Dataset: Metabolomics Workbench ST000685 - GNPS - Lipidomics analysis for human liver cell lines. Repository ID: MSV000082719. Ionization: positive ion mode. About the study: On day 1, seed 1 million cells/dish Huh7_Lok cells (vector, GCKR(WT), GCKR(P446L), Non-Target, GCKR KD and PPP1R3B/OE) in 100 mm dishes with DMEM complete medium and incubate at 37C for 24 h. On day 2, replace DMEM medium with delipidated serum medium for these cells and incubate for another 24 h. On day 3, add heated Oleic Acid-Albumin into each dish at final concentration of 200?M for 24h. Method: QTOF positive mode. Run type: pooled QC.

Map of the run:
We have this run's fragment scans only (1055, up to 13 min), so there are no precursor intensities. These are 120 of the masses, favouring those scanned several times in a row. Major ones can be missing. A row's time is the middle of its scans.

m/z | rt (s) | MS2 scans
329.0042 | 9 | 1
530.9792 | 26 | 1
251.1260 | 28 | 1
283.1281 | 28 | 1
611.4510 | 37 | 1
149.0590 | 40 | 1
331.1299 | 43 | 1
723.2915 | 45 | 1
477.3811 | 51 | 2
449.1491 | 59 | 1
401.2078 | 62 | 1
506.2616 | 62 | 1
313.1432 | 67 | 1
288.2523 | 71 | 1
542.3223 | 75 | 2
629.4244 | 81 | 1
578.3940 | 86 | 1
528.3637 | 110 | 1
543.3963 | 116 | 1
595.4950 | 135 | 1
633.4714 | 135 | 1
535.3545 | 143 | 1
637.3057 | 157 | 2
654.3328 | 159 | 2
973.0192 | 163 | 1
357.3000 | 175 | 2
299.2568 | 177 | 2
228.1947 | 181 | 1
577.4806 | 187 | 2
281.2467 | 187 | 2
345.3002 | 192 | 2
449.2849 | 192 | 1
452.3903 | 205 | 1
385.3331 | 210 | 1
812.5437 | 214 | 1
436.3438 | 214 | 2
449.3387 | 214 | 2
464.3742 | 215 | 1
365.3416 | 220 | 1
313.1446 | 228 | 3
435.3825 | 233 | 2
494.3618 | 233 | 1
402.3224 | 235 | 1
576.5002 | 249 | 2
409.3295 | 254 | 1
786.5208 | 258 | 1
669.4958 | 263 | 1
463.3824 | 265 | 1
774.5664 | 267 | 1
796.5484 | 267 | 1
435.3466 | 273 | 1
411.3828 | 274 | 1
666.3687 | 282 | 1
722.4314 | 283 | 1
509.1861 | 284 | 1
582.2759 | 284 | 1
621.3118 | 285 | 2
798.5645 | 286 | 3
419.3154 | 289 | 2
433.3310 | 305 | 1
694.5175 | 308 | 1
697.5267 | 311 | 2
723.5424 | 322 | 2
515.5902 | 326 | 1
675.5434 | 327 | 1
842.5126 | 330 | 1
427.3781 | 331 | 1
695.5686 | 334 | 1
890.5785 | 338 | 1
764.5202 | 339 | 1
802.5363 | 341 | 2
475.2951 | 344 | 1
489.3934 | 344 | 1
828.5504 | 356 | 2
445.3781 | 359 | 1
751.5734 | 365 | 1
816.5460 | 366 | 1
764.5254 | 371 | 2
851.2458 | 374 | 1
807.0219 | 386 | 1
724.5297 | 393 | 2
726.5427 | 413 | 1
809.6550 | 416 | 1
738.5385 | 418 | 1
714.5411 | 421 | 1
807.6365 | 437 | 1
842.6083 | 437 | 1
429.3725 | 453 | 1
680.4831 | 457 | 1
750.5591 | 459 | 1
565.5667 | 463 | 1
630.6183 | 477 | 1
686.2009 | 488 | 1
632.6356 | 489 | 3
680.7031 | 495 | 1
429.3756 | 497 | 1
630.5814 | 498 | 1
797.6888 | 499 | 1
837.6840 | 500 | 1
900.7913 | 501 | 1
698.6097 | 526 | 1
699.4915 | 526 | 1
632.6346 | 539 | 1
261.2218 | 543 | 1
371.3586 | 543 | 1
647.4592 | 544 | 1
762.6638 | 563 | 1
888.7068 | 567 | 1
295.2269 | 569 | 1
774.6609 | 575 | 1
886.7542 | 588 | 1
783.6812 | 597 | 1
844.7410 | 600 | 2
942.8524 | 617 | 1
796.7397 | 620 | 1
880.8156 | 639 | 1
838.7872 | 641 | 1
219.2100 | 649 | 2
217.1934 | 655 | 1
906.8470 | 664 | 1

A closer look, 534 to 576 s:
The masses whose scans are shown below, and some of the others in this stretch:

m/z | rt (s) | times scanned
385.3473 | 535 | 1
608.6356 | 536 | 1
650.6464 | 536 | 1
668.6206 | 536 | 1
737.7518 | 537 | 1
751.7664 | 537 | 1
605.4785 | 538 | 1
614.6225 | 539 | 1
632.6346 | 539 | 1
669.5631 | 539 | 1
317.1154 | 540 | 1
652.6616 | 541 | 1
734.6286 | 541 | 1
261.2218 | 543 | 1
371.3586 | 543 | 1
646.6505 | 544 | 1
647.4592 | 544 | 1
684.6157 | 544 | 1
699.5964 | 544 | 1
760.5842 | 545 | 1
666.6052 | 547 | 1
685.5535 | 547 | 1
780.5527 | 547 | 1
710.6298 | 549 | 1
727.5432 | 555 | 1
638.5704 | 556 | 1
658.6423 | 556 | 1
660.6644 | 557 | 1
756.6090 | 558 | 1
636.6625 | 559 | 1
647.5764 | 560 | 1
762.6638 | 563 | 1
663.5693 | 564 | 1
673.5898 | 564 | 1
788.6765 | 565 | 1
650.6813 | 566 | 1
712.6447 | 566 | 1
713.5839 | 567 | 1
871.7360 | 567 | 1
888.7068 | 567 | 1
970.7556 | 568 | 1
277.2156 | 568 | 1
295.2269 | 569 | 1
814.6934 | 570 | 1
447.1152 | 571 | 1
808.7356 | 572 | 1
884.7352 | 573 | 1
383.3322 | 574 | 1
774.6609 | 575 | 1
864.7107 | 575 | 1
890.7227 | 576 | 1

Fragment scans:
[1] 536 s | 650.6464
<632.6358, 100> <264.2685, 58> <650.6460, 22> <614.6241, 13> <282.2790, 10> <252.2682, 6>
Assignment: Lipid: Cer 18:1;O2/24:0 (C42H83NO3, [M+H]+).
Peak formulas, by exact mass: m/z 252.2682 C17H34N+; m/z 264.2685 C18H34N+; m/z 282.2790 C18H36NO+; m/z 614.6241 C42H80NO+ (2 H2O lost); m/z 632.6358 C42H82NO2+ (H2O lost); m/z 650.6460 C42H84NO3+ (precursor)

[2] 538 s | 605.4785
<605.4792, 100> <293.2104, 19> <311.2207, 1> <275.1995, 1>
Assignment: Tentative composition C37H65O6+. Estimated probability 0.75.
Peak formulas, by exact mass: m/z 275.1995 C18H27O2+; m/z 293.2104 C18H29O3+; m/z 311.2207 C18H31O4+; m/z 605.4792 C37H65O6+ (precursor)

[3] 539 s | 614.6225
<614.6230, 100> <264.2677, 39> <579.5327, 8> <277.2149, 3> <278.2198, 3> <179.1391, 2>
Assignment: Comes out with scan 1, and the two masses fit one molecule, C42H83NO3, as [M+H]+ there and [M+H-2H2O]+ here. Going by this scan only: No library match. Tentative formulas, best first: C42H80NO+ 0.15.

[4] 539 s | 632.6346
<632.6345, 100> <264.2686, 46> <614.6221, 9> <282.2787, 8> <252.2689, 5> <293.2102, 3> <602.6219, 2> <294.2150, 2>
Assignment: Elutes with scan 1, and the two masses fit one molecule, C42H83NO3, as [M+H]+ there and [M+H-H2O]+ here. That would make the ion C42H82NO2+.
Peak formulas, by exact mass: m/z 252.2689 C17H34N+; m/z 264.2686 C18H34N+; m/z 282.2787 C18H36NO+; m/z 602.6219 C41H80NO+ (CH2O lost); m/z 614.6221 C42H80NO+ (H2O lost); m/z 632.6345 C42H82NO2+ (precursor)

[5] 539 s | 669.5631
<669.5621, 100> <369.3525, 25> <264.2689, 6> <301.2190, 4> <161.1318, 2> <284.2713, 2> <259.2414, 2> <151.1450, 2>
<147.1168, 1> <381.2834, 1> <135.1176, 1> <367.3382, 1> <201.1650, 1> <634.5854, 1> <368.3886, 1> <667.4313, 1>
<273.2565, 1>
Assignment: Tentative composition C47H73O2+. Estimated probability 0.56.
Possible structures for C47H72O2 [M+H]+ (probability): 27% CC(C=CC1=C(C)CCCC1(C)C)=CC=CC(C)=CC(=O)OC1CCC2(C)C(=CCC3C4CC(C(C)CCCC(C)C)CC4(C)CCC32)C1; 14% CC(C=CC1=C(C)CCCC1(C)C)=CC=CC(C)=CC(=O)OC1CCC2(C)C(=CCC3C2CCC2(C)C(C(C)CCCC(C)C)CCC32)C1; 59% not listed
Peak formulas, by exact mass: m/z 135.1176 C10H15+; m/z 147.1168 C11H15+; m/z 161.1318 C12H17+; m/z 201.1650 C15H21+; m/z 259.2414 C19H31+; m/z 273.2565 C20H33+; m/z 369.3525 C27H45+; m/z 669.5621 C47H73O2+ (precursor)

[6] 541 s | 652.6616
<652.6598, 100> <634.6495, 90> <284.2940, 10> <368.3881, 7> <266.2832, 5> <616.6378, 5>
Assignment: C42H85NO3, seen as [M+H]+: Cer 42:0;O2. (ceramide).
Peak formulas, by exact mass: m/z 266.2832 C18H36N+; m/z 284.2940 C18H38NO+; m/z 368.3881 C24H50NO+; m/z 616.6378 C42H82NO+ (2 H2O lost); m/z 634.6495 C42H84NO2+ (H2O lost); m/z 652.6598 C42H86NO3+ (precursor)

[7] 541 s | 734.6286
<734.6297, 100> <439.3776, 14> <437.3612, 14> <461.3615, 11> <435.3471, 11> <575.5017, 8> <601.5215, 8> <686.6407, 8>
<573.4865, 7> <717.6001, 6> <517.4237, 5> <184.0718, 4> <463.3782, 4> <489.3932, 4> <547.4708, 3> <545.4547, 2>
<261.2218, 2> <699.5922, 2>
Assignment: The ion is best explained as C45H84NO6+.
Peak formulas, by exact mass: m/z 261.2218 C18H29O+; m/z 435.3471 C27H47O4+; m/z 437.3612 C27H49O4+; m/z 439.3776 C27H51O4+; m/z 461.3615 C29H49O4+; m/z 463.3782 C29H51O4+; m/z 489.3932 C31H53O4+; m/z 517.4237 C33H57O4+; m/z 545.4547 C35H61O4+; m/z 547.4708 C35H63O4+; m/z 573.4865 C37H65O4+; m/z 575.5017 C37H67O4+; m/z 699.5922 C45H79O5+ (H2O + NH3 lost); m/z 717.6001 C45H81O6+ (NH3 lost); m/z 734.6297 C45H84NO6+ (precursor)

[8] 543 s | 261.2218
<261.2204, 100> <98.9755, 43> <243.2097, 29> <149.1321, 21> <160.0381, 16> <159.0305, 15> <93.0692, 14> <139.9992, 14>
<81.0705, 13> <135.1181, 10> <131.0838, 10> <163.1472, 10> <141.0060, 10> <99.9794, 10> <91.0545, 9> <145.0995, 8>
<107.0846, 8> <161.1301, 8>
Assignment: The ion is C18H29O+.

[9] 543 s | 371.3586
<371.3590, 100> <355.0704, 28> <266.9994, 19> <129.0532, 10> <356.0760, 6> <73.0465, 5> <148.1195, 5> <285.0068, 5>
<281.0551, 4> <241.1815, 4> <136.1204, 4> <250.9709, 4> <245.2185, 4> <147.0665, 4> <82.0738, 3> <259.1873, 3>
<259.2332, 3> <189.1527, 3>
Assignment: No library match. No confident formula.

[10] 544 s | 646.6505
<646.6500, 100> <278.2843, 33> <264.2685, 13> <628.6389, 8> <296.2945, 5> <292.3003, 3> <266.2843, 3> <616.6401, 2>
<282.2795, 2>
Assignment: Cer 43:1;O2, C43H85NO3, [M+H-H2O]+; ceramide by its class-specific fragments. Sum composition; the individual chains are not resolved.
Peak formulas, by exact mass: m/z 264.2685 C18H34N+; m/z 266.2843 C18H36N+; m/z 278.2843 C19H36N+; m/z 282.2795 C18H36NO+; m/z 292.3003 C20H38N+; m/z 296.2945 C19H38NO+; m/z 616.6401 C42H82NO+ (CH2O lost); m/z 628.6389 C43H82NO+ (H2O lost); m/z 646.6500 C43H84NO2+ (precursor)

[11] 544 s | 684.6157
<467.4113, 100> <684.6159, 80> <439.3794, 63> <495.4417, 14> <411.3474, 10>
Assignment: [M+NH4]+ of TG 38:0, C41H78O6 (rule-based lipid annotation). Sum composition; the individual chains are not resolved.
Peak formulas, by exact mass: m/z 411.3474 C25H47O4+; m/z 439.3794 C27H51O4+; m/z 467.4113 C29H55O4+; m/z 495.4417 C31H59O4+; m/z 684.6159 C41H82NO6+ (precursor)

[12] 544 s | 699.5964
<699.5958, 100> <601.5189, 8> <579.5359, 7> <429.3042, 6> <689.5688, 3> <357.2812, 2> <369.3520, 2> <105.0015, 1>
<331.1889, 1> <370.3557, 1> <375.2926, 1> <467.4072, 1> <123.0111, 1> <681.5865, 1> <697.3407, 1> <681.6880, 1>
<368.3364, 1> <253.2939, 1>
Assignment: Reads as inorganic or metal-containing ion. Estimated probability 0.80.

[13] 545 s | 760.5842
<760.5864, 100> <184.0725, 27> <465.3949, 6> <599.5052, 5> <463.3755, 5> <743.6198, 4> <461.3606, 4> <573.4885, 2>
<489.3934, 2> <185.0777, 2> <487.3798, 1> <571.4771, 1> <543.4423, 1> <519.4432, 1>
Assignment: Fragments are those of a phosphatidylcholine. Mass fits PC 34:1, C42H82NO8P, as [M+H]+. Only the total of carbons and double bonds is known.
Peak formulas, by exact mass: m/z 184.0725 C5H15NO4P+; m/z 463.3755 C29H51O4+; m/z 465.3949 C29H53O4+; m/z 519.4432 C33H59O4+; m/z 599.5052 C39H67O4+; m/z 760.5864 C42H83NO8P+ (precursor)

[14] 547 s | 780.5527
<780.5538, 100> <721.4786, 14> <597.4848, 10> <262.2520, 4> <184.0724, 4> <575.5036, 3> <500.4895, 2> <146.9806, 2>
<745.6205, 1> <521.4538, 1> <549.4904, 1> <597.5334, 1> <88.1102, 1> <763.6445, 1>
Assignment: Tentative composition C42H80NNaO8P+. The call may need more than this one scan. Estimated probability 0.70.
Peak formulas, by exact mass: m/z 146.9806 C2H5NaO4P+; m/z 549.4904 C35H65O4+; m/z 721.4786 C39H71NaO8P+ (C3H9N lost); m/z 780.5538 C42H80NNaO8P+ (precursor)

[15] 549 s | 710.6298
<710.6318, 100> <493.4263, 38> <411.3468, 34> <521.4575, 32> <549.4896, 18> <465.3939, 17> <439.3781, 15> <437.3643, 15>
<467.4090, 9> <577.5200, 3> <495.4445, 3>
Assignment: Lipid: TG 40:1 (C43H80O6, [M+NH4]+). Sum composition; the individual chains are not resolved.
Peak formulas, by exact mass: m/z 411.3468 C25H47O4+; m/z 437.3643 C27H49O4+; m/z 439.3781 C27H51O4+; m/z 465.3939 C29H53O4+; m/z 467.4090 C29H55O4+; m/z 493.4263 C31H57O4+; m/z 521.4575 C33H61O4+; m/z 549.4896 C35H65O4+; m/z 577.5200 C37H69O4+; m/z 710.6318 C43H84NO6+ (precursor)

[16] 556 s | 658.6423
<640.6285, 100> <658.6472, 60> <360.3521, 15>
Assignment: Reads as inorganic or metal-containing ion. A better scan would help confirm this. Estimated probability 0.74.

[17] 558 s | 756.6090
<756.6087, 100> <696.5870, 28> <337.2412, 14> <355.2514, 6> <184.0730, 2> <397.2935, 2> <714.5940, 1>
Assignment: Tentative composition C47H82NO6+. A better scan would help confirm this. Estimated probability 0.51.
Peak formulas, by exact mass: m/z 337.2412 C23H31NO+•; m/z 355.2514 C23H33NO2+•; m/z 397.2935 C23H41O5+; m/z 696.5870 C45H78NO4+ (C2H4O2 lost); m/z 756.6087 C47H82NO6+ (precursor)

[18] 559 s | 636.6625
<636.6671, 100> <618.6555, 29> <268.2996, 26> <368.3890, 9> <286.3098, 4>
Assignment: [M+H]+ of C42H85NO2; a weak lead is N-[(2S,3R)-3-hydroxyoctadecan-2-yl]tetracosanamide, CCCCCCCCCCCCCCCCCCCCCCCC(=O)NC(C)C(O)CCCCCCCCCCCCCCC or something close to it. Estimated probability 0.53.
Peak formulas, by exact mass: m/z 268.2996 C18H38N+; m/z 286.3098 C18H40NO+; m/z 368.3890 C24H50NO+; m/z 618.6555 C42H84NO+ (H2O lost); m/z 636.6671 C42H86NO2+ (precursor)

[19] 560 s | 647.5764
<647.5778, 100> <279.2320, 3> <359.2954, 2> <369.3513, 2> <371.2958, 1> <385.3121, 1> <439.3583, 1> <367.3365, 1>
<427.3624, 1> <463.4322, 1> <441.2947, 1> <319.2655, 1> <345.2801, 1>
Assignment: Likely the lipid CE 18:3 (C45H74O2, [M+H]+). Estimated probability 0.90.
Peak formulas, by exact mass: m/z 279.2320 C18H31O2+; m/z 345.2801 C23H37O2+; m/z 359.2954 C24H39O2+; m/z 367.3365 C27H43+; m/z 369.3513 C27H45+; m/z 371.2958 C25H39O2+; m/z 385.3121 C26H41O2+; m/z 439.3583 C30H47O2+; m/z 463.4322 C34H55+; m/z 647.5778 C45H75O2+ (precursor)

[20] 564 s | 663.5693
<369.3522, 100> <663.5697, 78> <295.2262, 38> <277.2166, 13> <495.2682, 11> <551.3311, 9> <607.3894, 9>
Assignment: Likely formula C45H74O3 ([M+H]+, ion C45H75O3+). Estimated probability 0.98. Likely class: Steroids and steroid derivatives.
Possible structures for C45H74O3 [M+H]+ (probability): 14% CCCCCc1oc(CCCCCCC(=O)OC2CCC3(C)C(=CCC4C3CCC3(C)C(C(C)CCCC(C)C)CCC43)C2)c(C)c1C; 86% not listed
Peak formulas, by exact mass: m/z 277.2166 C18H29O2+; m/z 295.2262 C18H31O3+; m/z 369.3522 C27H45+; m/z 663.5697 C45H75O3+ (precursor)

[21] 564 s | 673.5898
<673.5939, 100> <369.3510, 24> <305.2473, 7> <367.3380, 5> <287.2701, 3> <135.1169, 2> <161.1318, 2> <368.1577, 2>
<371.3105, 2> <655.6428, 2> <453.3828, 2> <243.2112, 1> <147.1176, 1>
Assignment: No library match. Tentative formulas, best first: C42H77N2O4+ 0.28. Low-mass fragments fit 161.1318 C12H17+, 135.1169 C10H15+.

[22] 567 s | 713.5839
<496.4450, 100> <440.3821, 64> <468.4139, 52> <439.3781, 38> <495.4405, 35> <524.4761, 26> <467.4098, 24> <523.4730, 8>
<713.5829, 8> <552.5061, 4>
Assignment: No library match. Tentative formulas, best first: C42H82O6P+ 0.36.

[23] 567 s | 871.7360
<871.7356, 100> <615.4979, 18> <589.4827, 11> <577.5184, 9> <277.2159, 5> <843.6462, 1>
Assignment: Tentative composition C55H99O7+.
Peak formulas, by exact mass: m/z 277.2159 C18H29O2+; m/z 577.5184 C37H69O4+; m/z 589.4827 C37H65O5+; m/z 615.4979 C39H67O5+; m/z 871.7356 C55H99O7+ (precursor)

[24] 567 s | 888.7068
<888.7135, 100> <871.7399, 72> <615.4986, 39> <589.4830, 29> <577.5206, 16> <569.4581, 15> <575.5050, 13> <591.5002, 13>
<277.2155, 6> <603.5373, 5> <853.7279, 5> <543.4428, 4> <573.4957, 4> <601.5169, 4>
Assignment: The ion is C57H94NO6+. Estimated probability 0.98. Likely class: Glycerolipids.
Peak formulas, by exact mass: m/z 277.2155 C18H29O2+; m/z 577.5206 C37H69O4+; m/z 589.4830 C37H65O5+; m/z 601.5169 C39H69O4+; m/z 615.4986 C39H67O5+; m/z 888.7135 C57H94NO6+ (precursor)

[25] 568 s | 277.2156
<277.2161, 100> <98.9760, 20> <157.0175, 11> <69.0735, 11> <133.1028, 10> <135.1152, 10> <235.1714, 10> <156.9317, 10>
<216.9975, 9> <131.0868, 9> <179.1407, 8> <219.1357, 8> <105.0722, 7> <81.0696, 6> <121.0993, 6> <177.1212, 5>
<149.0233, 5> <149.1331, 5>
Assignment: The ion is C18H29O2+. A better scan would help confirm this.

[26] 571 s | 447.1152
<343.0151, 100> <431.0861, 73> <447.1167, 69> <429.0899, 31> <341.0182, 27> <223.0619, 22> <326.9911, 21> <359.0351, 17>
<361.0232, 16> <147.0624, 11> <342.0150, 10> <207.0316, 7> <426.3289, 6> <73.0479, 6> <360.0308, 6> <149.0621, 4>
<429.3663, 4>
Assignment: Reads as metal adduct ion. Estimated probability 0.56.

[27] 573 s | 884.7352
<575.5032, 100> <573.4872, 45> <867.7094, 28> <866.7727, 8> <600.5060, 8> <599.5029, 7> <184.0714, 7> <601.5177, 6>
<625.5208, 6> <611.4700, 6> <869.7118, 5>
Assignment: Tentative composition C55H98NO7+.
Peak formulas, by exact mass: m/z 573.4872 C37H65O4+; m/z 575.5032 C37H67O4+; m/z 599.5029 C39H67O4+; m/z 601.5177 C39H69O4+; m/z 611.4700 C39H63O5+; m/z 625.5208 C41H69O4+; m/z 867.7094 C55H95O7+ (NH3 lost)

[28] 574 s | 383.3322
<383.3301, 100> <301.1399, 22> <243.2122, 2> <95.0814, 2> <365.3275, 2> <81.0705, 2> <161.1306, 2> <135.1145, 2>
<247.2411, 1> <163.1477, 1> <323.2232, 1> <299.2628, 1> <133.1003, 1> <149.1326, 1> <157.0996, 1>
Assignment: The ion is C27H43O+. A better scan would help confirm this.

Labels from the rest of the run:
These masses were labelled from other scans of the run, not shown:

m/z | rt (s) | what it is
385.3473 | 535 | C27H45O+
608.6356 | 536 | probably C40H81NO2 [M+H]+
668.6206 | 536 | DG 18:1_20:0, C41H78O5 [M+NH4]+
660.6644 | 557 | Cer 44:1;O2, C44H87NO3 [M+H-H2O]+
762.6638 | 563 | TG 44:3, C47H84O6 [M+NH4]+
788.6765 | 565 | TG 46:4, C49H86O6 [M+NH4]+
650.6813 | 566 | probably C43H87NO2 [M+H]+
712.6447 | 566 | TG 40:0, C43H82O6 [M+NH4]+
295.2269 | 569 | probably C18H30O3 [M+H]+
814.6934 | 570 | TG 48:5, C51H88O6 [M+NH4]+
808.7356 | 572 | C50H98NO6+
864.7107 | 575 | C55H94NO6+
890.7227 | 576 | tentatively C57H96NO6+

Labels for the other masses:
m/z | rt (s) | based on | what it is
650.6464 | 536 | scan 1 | Cer 18:1;O2/24:0, C42H83NO3 [M+H]+
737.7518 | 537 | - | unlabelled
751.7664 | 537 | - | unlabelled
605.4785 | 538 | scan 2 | tentatively C37H65O6+
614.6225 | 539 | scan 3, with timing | probably [M+H-2H2O]+ of the molecule that gives 650.6464 (Cer 18:1;O2/24:0)
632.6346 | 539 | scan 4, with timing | probably [M+H-H2O]+ of the molecule that gives 650.6464 (Cer 18:1;O2/24:0)
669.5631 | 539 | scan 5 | tentatively C47H73O2+
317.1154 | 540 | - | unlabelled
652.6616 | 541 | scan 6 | putatively Cer 42:0;O2, C42H85NO3 [M+H]+
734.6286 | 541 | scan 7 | C45H84NO6+
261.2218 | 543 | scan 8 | probably C18H29O+
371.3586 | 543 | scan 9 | unlabelled
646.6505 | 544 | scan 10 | Cer 43:1;O2, C43H85NO3 [M+H-H2O]+
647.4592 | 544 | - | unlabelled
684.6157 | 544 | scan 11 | TG 38:0, C41H78O6 [M+NH4]+
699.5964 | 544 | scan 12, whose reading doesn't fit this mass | unlabelled
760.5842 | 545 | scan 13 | PC 34:1, C42H82NO8P [M+H]+
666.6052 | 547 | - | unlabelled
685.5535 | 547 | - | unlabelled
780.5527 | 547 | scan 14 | tentatively C42H80NNaO8P+
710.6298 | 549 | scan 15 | TG 40:1, C43H80O6 [M+NH4]+
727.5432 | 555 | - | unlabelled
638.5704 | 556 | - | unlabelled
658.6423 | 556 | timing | probably [M+Na]+ of the molecule that gives 636.6625 (C42H85NO2)
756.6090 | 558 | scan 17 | tentatively C47H82NO6+
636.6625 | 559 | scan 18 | tentatively N-[(2S,3R)-3-hydroxyoctadecan-2-yl]tetracosanamide or an isomer, C42H85NO2 [M+H]+
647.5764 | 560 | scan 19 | likely CE 18:3, C45H74O2 [M+H]+
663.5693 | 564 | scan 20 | probably C45H74O3 [M+H]+
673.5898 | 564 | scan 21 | unlabelled
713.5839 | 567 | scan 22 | unlabelled
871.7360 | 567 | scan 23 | tentatively C55H99O7+
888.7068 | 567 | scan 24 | C57H94NO6+
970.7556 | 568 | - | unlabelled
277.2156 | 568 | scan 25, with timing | probably [M+H-H2O]+ of the molecule that gives 295.2269 (C18H30O3)
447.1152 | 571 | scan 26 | probably a metal adduct ion
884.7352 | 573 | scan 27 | tentatively C55H98NO7+
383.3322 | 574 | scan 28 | probably C27H43O+
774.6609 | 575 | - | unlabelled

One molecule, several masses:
- At 536 s, 3 masses probably come from one molecule, Cer 18:1;O2/24:0 (C42H83NO3): 650.6464 [M+H]+, 632.6346 [M+H-H2O]+ and 614.6225 [M+H-2H2O]+.
- At 559 s, 2 masses probably come from one molecule, tentatively N-[(2S,3R)-3-hydroxyoctadecan-2-yl]tetracosanamide or an isomer (C42H85NO2): 636.6625 [M+H]+ and 658.6423 [M+Na]+.
- At 569 s, 2 masses probably come from one molecule, C18H30O3: 295.2269 [M+H]+ and 277.2156 [M+H-H2O]+.